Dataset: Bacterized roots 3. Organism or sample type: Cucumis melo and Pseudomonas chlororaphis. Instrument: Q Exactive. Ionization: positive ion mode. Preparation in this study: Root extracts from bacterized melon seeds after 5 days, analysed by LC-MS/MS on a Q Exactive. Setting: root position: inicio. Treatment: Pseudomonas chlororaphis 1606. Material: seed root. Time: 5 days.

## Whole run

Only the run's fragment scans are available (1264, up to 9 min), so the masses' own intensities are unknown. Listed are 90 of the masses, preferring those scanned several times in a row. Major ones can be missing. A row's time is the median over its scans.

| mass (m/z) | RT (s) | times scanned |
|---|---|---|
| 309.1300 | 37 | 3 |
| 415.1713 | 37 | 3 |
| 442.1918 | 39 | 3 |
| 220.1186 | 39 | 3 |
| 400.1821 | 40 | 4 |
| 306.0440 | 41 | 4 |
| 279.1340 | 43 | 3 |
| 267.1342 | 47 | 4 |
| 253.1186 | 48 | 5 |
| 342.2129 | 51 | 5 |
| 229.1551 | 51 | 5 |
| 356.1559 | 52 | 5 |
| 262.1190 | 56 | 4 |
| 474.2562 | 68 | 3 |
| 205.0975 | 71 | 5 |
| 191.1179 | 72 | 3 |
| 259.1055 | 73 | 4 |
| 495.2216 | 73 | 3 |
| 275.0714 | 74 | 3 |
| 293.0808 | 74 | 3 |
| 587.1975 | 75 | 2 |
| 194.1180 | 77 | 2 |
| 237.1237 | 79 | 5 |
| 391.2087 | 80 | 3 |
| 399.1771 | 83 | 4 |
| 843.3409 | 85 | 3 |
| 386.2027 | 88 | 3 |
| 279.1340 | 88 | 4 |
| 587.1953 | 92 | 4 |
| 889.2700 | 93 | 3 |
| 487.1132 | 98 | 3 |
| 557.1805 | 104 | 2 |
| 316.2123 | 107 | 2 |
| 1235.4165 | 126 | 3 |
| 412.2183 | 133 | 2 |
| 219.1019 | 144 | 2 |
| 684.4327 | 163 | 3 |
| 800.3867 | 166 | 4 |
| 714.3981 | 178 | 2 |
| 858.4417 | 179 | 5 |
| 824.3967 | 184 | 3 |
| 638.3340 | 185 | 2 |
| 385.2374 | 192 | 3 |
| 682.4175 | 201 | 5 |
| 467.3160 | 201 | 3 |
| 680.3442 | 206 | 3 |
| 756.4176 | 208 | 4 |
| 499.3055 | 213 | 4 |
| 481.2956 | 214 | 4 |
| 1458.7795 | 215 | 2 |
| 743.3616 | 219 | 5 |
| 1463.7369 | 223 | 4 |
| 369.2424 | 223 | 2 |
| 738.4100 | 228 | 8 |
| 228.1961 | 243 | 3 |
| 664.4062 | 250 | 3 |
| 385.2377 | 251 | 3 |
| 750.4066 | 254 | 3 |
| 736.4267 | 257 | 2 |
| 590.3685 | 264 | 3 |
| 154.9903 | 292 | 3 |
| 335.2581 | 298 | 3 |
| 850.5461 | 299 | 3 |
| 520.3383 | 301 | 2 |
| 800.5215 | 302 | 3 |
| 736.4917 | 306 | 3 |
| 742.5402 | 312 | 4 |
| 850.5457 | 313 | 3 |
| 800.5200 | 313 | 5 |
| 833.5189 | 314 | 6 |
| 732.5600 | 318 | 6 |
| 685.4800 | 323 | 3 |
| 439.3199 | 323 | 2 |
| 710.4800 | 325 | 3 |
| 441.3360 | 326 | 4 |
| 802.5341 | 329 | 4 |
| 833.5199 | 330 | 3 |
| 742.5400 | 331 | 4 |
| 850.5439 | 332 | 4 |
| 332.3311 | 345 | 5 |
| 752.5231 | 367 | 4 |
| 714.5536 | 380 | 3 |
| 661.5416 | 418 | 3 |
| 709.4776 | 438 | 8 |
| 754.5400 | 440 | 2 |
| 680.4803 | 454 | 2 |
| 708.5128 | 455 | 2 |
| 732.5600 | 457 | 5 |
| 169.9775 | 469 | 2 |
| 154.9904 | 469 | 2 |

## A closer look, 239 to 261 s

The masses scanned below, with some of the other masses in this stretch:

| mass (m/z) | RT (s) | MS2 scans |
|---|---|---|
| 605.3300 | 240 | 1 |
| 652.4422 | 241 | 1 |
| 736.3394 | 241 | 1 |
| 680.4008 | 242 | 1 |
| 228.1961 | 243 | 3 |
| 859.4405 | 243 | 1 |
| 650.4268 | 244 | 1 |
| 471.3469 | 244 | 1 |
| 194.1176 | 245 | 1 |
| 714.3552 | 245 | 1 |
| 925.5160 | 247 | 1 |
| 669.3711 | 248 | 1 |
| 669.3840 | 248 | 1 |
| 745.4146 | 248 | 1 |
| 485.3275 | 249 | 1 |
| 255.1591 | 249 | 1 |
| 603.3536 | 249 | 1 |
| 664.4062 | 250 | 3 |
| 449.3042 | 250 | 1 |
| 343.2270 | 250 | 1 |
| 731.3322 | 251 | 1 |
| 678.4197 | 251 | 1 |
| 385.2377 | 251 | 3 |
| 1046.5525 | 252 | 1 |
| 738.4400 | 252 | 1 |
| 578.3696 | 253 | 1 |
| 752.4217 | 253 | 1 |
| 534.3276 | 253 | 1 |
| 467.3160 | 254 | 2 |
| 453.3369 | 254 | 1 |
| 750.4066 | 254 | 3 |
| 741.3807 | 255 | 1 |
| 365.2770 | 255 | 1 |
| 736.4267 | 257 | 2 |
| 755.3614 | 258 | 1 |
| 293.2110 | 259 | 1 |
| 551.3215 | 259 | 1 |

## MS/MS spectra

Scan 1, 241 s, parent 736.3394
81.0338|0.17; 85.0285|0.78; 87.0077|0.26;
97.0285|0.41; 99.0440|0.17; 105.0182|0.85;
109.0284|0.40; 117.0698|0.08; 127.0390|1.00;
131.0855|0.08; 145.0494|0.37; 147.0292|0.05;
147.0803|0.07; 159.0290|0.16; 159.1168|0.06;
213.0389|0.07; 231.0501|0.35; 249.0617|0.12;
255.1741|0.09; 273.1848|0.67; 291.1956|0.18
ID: Tentative formulas, best first: C33H54NO17+, score 0.90. The first would be C33H50O17 as [M+NH4]+. Under C33H54NO17+: peaks explained: 291.1956 C18H27O3+, 273.1848 C18H25O2+, 255.1741 C18H23O+, 249.0617 C9H13O8+, 231.0501 C9H11O7+, 213.0389 C9H9O6+, 159.1168 C12H15+, 159.0290 C6H7O5+, 147.0803 C10H11O+, 147.0292 C5H7O5+, 145.0494 C6H9O4+, 131.0855 C10H11+, 127.0390 C6H7O3+, 117.0698 C9H9+, 109.0284 C6H5O2+, 105.0182 C3H5O4+, 99.0440 C5H7O2+, 97.0285 C5H5O2+, 87.0077 C3H3O3+, 85.0285 C4H5O2+, 81.0338 C5H5O+. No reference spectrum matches.

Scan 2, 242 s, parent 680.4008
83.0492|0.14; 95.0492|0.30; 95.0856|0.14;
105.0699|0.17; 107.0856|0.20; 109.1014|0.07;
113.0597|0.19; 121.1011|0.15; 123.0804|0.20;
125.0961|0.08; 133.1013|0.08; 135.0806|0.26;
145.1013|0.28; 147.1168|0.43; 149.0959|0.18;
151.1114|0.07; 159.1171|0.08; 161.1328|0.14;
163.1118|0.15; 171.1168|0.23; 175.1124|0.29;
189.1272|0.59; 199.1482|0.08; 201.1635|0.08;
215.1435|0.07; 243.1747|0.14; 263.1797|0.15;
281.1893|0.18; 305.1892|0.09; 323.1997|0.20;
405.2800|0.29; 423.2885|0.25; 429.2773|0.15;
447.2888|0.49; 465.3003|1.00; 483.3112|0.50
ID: Likely formula C36H54O11 ([M+NH4]+, ion C36H58NO11+).
Peaks: 483.3112 C30H43O5+; 423.2885 C28H39O3+; 323.1997 C22H27O2+; 305.1892 C22H25O+; 281.1893 C20H25O+; 263.1797 C20H23+; 243.1747 C17H23O+; 215.1435 C15H19O+; 201.1635 C15H21+; 199.1482 C15H19+; 189.1272 C13H17O+; 175.1124 C12H15O+; 171.1168 C13H15+; 163.1118 C11H15O+; 161.1328 C12H17+; 159.1171 C12H15+; 151.1114 C10H15O+; 149.0959 C10H13O+; 147.1168 C11H15+; 145.1013 C11H13+; 135.0806 C9H11O+; 133.1013 C10H13+; 125.0961 C8H13O+; 123.0804 C8H11O+; 121.1011 C9H13+; 113.0597 C6H9O2+; 109.1014 C8H13+; 107.0856 C8H11+; 105.0699 C8H9+; 95.0856 C7H11+; 95.0492 C6H7O+; 83.0492 C5H7O+

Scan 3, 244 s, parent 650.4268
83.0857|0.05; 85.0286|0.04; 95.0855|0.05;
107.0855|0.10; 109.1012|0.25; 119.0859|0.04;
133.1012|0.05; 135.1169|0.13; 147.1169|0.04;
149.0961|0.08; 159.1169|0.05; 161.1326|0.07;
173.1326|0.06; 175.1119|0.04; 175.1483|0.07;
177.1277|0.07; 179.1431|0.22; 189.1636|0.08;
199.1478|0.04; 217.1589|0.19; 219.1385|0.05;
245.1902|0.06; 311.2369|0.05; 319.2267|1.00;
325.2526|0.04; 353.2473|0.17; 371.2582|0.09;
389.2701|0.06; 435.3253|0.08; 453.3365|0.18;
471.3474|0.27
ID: Likely formula C36H56O9 ([M+NH4]+, ion C36H60NO9+).
Possible structures for C36H56O9 [M+NH4]+ (probability): CC(C)=CC1CC(C)(O)C2C(CC3(C)C4CC=C5C(CCC(OC6OC(CO)C(O)C(O)C6O)C5(C)C)C4(C)C(=O)CC23C)O1 (in silico): 14%; none of these: 86%
Peaks: 471.3474 C30H47O4+; 453.3365 C30H45O3+; 389.2701 C24H37O4+; 371.2582 C24H35O3+; 353.2473 C24H33O2+; 325.2526 C23H33O+; 319.2267 C20H31O3+; 311.2369 C22H31O+; 245.1902 C17H25O+; 219.1385 C14H19O2+; 217.1589 C15H21O+; 199.1478 C15H19+; 189.1636 C14H21+; 179.1431 C12H19O+; 177.1277 C12H17O+; 175.1483 C13H19+; 175.1119 C12H15O+; 173.1326 C13H17+; 161.1326 C12H17+; 159.1169 C12H15+; 149.0961 C10H13O+; 147.1169 C11H15+; 135.1169 C10H15+; 133.1012 C10H13+; 119.0859 C9H11+; 109.1012 C8H13+; 107.0855 C8H11+; 95.0855 C7H11+; 85.0286 C4H5O2+; 83.0857 C6H11+

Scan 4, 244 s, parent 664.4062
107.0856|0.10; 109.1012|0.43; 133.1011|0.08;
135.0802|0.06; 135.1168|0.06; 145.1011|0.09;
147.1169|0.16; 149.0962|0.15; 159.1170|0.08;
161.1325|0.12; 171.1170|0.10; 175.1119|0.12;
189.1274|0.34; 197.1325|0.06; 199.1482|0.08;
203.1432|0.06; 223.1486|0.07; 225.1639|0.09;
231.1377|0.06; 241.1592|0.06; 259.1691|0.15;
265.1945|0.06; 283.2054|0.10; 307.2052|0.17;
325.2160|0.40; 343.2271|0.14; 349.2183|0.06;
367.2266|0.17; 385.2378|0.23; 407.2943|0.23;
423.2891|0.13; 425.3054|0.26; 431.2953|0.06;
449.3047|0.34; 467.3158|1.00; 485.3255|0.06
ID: Likely formula C36H54O10 ([M+NH4]+, ion C36H58NO10+). Class: Steroids and steroid derivatives.
Possible structures for C36H54O10 [M+NH4]+ (probability): CC(C)=CC1CC(C)(O)C2C(CC3(C)C4CC=C5C(CC(OC6OC(CO)C(O)C(O)C6O)C(=O)C5(C)C)C4(C)C(=O)CC23C)O1 (in silico): 12%; none of these: 88%
Peaks: 485.3255 C30H45O5+; 467.3158 C30H43O4+; 425.3054 C28H41O3+; 423.2891 C28H39O3+; 407.2943 C28H39O2+; 385.2378 C24H33O4+; 367.2266 C24H31O3+; 343.2271 C22H31O3+; 325.2160 C22H29O2+; 307.2052 C22H27O+; 283.2054 C20H27O+; 265.1945 C20H25+; 259.1691 C17H23O2+; 241.1592 C17H21O+; 231.1377 C15H19O2+; 225.1639 C17H21+; 223.1486 C17H19+; 203.1432 C14H19O+; 199.1482 C15H19+; 197.1325 C15H17+; 189.1274 C13H17O+; 175.1119 C12H15O+; 171.1170 C13H15+; 161.1325 C12H17+; 159.1170 C12H15+; 149.0962 C10H13O+; 147.1169 C11H15+; 145.1011 C11H13+; 135.1168 C10H15+; 135.0802 C9H11O+; 133.1011 C10H13+; 109.1012 C8H13+; 107.0856 C8H11+

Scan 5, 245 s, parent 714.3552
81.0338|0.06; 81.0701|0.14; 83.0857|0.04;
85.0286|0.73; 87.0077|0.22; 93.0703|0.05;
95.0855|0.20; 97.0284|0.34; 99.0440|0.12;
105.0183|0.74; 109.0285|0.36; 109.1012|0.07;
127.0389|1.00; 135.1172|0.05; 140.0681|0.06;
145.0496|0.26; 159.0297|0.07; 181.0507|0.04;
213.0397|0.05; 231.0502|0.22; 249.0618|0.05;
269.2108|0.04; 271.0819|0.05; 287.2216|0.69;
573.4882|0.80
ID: Ion formula probably C31H56NO17+.
Peaks: 287.2216 C16H31O4+; 271.0819 C12H15O7+; 269.2108 C16H29O3+; 231.0502 C9H11O7+; 213.0397 C9H9O6+; 159.0297 C6H7O5+; 145.0496 C6H9O4+; 135.1172 C10H15+; 127.0389 C6H7O3+; 109.1012 C8H13+; 109.0285 C6H5O2+; 105.0183 C3H5O4+; 99.0440 C5H7O2+; 97.0284 C5H5O2+; 95.0855 C7H11+; 93.0703 C7H9+; 87.0077 C3H3O3+; 85.0286 C4H5O2+; 83.0857 C6H11+; 81.0701 C6H9+; 81.0338 C5H5O+

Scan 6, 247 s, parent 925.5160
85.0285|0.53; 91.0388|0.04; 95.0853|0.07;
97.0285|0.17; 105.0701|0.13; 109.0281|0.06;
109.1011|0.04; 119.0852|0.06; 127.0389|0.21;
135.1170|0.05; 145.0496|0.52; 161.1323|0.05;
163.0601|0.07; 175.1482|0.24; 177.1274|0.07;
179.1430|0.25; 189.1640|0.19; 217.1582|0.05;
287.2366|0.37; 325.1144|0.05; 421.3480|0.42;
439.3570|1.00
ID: Ion formula probably C48H77O17+.
Peaks: 439.3570 C30H47O2+; 421.3480 C30H45O+; 325.1144 C12H21O10+; 287.2366 C20H31O+; 217.1582 C15H21O+; 189.1640 C14H21+; 179.1430 C12H19O+; 177.1274 C12H17O+; 175.1482 C13H19+; 163.0601 C6H11O5+; 161.1323 C12H17+; 145.0496 C6H9O4+; 135.1170 C10H15+; 127.0389 C6H7O3+; 119.0852 C9H11+; 109.1011 C8H13+; 109.0281 C6H5O2+; 105.0701 C8H9+; 97.0285 C5H5O2+; 95.0853 C7H11+; 91.0388 C3H7O3+; 85.0285 C4H5O2+

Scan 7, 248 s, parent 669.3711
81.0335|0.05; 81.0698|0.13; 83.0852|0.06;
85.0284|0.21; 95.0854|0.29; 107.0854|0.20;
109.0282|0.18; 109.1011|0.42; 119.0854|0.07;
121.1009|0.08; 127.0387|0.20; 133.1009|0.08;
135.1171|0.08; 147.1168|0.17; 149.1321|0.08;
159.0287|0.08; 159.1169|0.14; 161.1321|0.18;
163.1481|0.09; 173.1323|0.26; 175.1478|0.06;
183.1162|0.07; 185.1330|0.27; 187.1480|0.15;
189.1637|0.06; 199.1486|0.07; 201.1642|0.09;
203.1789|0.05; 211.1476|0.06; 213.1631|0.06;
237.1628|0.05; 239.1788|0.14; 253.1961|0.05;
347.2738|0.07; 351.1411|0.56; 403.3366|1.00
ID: Fragments with one fitting formula: 173.1323 C13H17+, 163.1481 C12H19+, 161.1321 C12H17+, 159.1169 C12H15+, 149.1321 C11H17+, 147.1168 C11H15+, 135.1171 C10H15+, 133.1009 C10H13+, 121.1009 C9H13+, 119.0854 C9H11+, 109.1011 C8H13+, 107.0854 C8H11+, 95.0854 C7H11+, 85.0284 C4H5O2+, 83.0852 C6H11+, 81.0698 C6H9+, 81.0335 C5H5O+. Tentative formulas, best first: C32H53N4O11+, score 0.09. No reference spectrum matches.

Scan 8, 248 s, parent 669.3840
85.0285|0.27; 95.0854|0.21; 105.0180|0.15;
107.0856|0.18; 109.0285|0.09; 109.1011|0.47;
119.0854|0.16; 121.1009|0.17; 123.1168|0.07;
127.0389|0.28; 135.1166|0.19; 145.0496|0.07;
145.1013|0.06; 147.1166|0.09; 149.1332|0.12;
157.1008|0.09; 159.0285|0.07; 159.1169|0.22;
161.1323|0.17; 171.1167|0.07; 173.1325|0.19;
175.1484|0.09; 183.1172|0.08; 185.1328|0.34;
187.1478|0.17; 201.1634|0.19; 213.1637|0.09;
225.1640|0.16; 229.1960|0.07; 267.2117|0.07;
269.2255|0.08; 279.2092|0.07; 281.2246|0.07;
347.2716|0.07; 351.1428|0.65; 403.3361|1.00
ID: Fragments with one fitting formula: 173.1325 C13H17+, 171.1167 C13H15+, 161.1323 C12H17+, 159.1169 C12H15+, 157.1008 C12H13+, 149.1332 C11H17+, 147.1166 C11H15+, 145.1013 C11H13+, 135.1166 C10H15+, 127.0389 C6H7O3+, 123.1168 C9H15+, 121.1009 C9H13+, 119.0854 C9H11+, 109.1011 C8H13+, 109.0285 C6H5O2+, 107.0856 C8H11+, 105.0180 C3H5O4+, 95.0854 C7H11+, 85.0285 C4H5O2+. Tentative formulas, best first: C33H58NaO12+, score 0.14; C39H57O7S+, score 0.08. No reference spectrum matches.

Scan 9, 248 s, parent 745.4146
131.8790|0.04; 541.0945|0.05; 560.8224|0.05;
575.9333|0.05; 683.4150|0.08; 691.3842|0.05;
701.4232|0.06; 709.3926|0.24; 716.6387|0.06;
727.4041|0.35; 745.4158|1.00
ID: Ion formula probably C39H62NaO12+. This scan alone may not settle the call.
Peaks: 745.4158 C39H62NaO12+ (precursor); 727.4041 C39H60NaO11+; 701.4232 C38H62NaO10+; 683.4150 C38H60NaO9+

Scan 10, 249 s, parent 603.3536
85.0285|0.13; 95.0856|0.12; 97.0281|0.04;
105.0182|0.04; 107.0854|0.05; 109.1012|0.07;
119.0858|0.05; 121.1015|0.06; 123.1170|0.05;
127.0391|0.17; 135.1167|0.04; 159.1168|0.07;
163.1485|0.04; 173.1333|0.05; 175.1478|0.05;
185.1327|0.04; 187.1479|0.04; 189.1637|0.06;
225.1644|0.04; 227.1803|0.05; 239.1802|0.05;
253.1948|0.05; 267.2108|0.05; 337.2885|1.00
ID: Tentative formulas, best first: C34H51O9+, score 0.79. The first would be C34H50O9 as [M+H]+. Under C34H51O9+: assigned product ions: 337.2885 C25H37+, 267.2108 C20H27+, 253.1948 C19H25+, 239.1802 C18H23+, 227.1803 C17H23+, 225.1644 C17H21+, 189.1637 C14H21+, 187.1479 C14H19+, 185.1327 C14H17+, 175.1478 C13H19+, 173.1333 C13H17+, 163.1485 C12H19+, 159.1168 C12H15+, 135.1167 C10H15+, 127.0391 C6H7O3+, 123.1170 C9H15+, 121.1015 C9H13+, 119.0858 C9H11+, 109.1012 C8H13+, 107.0854 C8H11+, 105.0182 C3H5O4+, 97.0281 C5H5O2+, 95.0856 C7H11+, 85.0285 C4H5O2+. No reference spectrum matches.

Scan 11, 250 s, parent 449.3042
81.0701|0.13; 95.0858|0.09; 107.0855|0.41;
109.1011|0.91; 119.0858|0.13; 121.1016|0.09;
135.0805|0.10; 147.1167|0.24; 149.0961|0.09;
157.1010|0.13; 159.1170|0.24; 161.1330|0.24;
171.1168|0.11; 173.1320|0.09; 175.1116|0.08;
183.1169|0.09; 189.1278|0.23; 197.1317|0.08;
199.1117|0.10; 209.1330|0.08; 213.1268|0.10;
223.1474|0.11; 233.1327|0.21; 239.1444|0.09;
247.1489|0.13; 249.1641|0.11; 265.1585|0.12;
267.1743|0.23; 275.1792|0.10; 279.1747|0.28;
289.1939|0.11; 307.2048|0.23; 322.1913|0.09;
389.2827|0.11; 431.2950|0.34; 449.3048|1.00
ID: Ion formula probably C30H41O3+. This ion alone may not settle the call.
Peaks: 449.3048 C30H41O3+ (precursor); 431.2950 C30H39O2+; 389.2827 C28H37O+; 307.2048 C22H27O+; 279.1747 C20H23O+; 275.1792 C21H23+; 267.1743 C19H23O+; 265.1585 C19H21O+; 249.1641 C19H21+; 247.1489 C19H19+; 233.1327 C18H17+; 223.1474 C17H19+; 213.1268 C15H17O+; 209.1330 C16H17+; 199.1117 C14H15O+; 197.1317 C15H17+; 189.1278 C13H17O+; 183.1169 C14H15+; 175.1116 C12H15O+; 173.1320 C13H17+; 171.1168 C13H15+; 161.1330 C12H17+; 159.1170 C12H15+; 157.1010 C12H13+; 149.0961 C10H13O+; 147.1167 C11H15+; 135.0805 C9H11O+; 121.1016 C9H13+; 119.0858 C9H11+; 109.1011 C8H13+; 107.0855 C8H11+; 95.0858 C7H11+; 81.0701 C6H9+

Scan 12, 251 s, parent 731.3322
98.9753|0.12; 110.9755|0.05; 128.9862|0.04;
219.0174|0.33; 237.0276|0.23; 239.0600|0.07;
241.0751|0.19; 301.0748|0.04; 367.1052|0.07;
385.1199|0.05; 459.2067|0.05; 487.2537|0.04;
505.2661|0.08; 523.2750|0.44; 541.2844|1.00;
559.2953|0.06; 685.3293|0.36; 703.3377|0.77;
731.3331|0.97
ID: Precursor loses CO to 703.3377. Tentative formulas, best first: C36H51N4O10S+, score 0.11. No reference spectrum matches.

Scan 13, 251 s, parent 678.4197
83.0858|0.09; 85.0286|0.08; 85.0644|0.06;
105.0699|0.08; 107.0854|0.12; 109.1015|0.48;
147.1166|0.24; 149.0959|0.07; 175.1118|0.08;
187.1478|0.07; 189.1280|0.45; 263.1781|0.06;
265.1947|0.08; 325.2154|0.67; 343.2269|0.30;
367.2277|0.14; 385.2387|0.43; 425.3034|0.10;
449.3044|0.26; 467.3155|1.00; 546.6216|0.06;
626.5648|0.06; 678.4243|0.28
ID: Fragments with one fitting formula: 149.0959 C10H13O+, 147.1166 C11H15+, 109.1015 C8H13+, 107.0854 C8H11+, 105.0699 C8H9+, 85.0286 C4H5O2+, 83.0858 C6H11+. Tentative formulas, best first: C37H60NO10+, score 0.09. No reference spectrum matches.

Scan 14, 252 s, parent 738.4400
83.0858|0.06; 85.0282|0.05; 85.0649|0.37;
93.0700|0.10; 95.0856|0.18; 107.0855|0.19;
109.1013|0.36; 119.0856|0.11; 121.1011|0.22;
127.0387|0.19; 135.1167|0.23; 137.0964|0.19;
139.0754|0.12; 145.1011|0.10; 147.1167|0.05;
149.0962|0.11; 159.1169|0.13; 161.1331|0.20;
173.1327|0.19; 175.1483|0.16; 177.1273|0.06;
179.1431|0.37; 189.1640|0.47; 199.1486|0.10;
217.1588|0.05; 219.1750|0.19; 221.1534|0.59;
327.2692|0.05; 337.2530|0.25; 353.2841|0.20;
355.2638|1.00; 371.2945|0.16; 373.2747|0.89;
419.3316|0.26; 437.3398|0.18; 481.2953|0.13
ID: Fragments with one fitting formula: 173.1327 C13H17+, 161.1331 C12H17+, 159.1169 C12H15+, 149.0962 C10H13O+, 147.1167 C11H15+, 145.1011 C11H13+, 137.0964 C9H13O+, 135.1167 C10H15+, 121.1011 C9H13+, 119.0856 C9H11+, 109.1013 C8H13+, 107.0855 C8H11+, 95.0856 C7H11+, 93.0700 C7H9+, 85.0649 C5H9O+, 85.0282 C4H5O2+, 83.0858 C6H11+. No formula scored well. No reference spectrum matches.

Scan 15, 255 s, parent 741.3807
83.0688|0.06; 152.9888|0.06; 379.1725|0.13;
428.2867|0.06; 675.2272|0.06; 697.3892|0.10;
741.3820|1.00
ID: Ion formula probably C39H58NaO12+. This ion alone may not settle the call.

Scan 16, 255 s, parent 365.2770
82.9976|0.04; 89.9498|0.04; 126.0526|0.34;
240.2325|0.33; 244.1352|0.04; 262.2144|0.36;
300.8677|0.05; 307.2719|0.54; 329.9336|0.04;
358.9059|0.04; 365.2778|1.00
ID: [M+Na]+ of C19H38N2O3: Lauramidopropyl betaine, CCCCCCCCCCCC(=O)NCCC[N+](C)(C)CC(=O)[O-], or an isomer much like it. Class: Carboxylic acids and derivatives.
Peaks: 365.2778 C19H38N2NaO3+ (precursor); 307.2719 C17H36N2NaO+; 262.2144 C15H29NNaO+; 240.2325 C15H30NO+; 126.0526 C4H9NNaO2+

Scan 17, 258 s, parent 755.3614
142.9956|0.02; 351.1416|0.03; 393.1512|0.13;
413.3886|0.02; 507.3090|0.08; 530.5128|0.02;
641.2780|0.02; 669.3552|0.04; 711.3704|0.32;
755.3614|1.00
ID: Likely formula C39H56O13 ([M+Na]+, ion C39H56NaO13+).
Possible structures for C39H56O13 [M+Na]+ (probability): CC(C)=CC1CC(C)(O)C2C(CC3(C)C4CC=C5C(CC(OC6OC(COC(=O)CC(=O)O)C(O)C(O)C6O)C(=O)C5(C)C)C4(C)C(=O)CC23C)O1 (in silico): 12%; none of these: 88%
Peaks: 755.3614 C39H56NaO13+ (precursor); 711.3704 C38H56NaO11+; 393.1512 C18H26NaO8+; 351.1416 C16H24NaO7+; 142.9956 C3H4NaO5+

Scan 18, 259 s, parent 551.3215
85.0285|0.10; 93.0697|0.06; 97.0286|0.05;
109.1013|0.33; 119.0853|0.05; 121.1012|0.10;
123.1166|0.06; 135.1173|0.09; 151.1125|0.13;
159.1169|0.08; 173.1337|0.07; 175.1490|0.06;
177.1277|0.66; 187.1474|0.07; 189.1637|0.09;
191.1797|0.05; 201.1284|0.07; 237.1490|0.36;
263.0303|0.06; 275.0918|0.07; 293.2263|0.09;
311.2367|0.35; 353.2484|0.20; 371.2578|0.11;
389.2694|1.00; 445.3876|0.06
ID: Precursor loses C6H10O5 to 389.2694, C6H12O6 to 371.2578. Tentative formulas, best first: C30H47O9+, score 0.81. Under C30H47O9+: fragments: 389.2694 C24H37O4+, 371.2578 C24H35O3+, 353.2484 C24H33O2+, 311.2367 C22H31O+, 293.2263 C22H29+, 275.0918 C15H15O5+, 237.1490 C14H21O3+, 201.1284 C14H17O+, 191.1797 C14H23+, 189.1637 C14H21+, 187.1474 C14H19+, 177.1277 C12H17O+, 175.1490 C13H19+, 159.1169 C12H15+, 151.1125 C10H15O+, 135.1173 C10H15+, 123.1166 C9H15+, 121.1012 C9H13+, 119.0853 C9H11+, 109.1013 C8H13+, 97.0286 C5H5O2+, 93.0697 C7H9+, 85.0285 C4H5O2+. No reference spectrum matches.

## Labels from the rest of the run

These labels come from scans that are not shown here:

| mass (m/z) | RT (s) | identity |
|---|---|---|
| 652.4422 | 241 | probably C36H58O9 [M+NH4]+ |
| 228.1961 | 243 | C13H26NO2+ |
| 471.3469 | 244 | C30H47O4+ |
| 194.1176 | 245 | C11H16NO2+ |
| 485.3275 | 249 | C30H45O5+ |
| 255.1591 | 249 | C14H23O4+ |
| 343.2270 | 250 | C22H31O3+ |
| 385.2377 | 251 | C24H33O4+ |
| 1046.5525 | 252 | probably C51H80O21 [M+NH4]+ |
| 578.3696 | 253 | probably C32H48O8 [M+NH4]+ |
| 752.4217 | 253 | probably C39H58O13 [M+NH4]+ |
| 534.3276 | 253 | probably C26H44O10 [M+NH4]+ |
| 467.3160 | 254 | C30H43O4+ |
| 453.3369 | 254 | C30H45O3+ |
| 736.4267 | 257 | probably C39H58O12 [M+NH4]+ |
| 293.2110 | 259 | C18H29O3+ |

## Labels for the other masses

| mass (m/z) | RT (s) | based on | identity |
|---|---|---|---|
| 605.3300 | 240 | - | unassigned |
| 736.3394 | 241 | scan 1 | unassigned |
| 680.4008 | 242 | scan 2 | probably C36H54O11 [M+NH4]+ |
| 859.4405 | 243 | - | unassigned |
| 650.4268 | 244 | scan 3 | probably C36H56O9 [M+NH4]+ |
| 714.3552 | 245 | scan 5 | tentatively C31H56NO17+ |
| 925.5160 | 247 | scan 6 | tentatively C48H77O17+ |
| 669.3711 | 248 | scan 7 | unassigned |
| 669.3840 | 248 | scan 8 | unassigned |
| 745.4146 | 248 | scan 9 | tentatively C39H62NaO12+ |
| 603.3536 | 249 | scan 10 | unassigned |
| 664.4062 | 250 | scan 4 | probably C36H54O10 [M+NH4]+ |
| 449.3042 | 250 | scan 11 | tentatively C30H41O3+ |
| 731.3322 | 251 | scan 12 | unassigned |
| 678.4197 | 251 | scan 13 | unassigned |
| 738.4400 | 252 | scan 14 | unassigned |
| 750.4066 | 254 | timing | probably [M+NH4]+ of the molecule that gives 755.3614 (C39H56O13) |
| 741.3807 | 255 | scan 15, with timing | probably [M+Na]+ of the molecule that gives 736.4267 (C39H58O12) |
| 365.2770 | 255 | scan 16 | Lauramidopropyl betaine or an isomer, C19H38N2O3 [M+Na]+, usually a lab contaminant |
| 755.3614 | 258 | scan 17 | probably C39H56O13 [M+Na]+ |
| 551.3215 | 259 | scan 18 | unassigned |

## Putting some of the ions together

- At 257 s, 2 masses probably come from one molecule, C39H58O12: 736.4267 [M+NH4]+ and 741.3807 [M+Na]+.
- At 258 s, 2 masses probably come from one molecule, C39H56O13: 755.3614 [M+Na]+ and 750.4066 [M+NH4]+.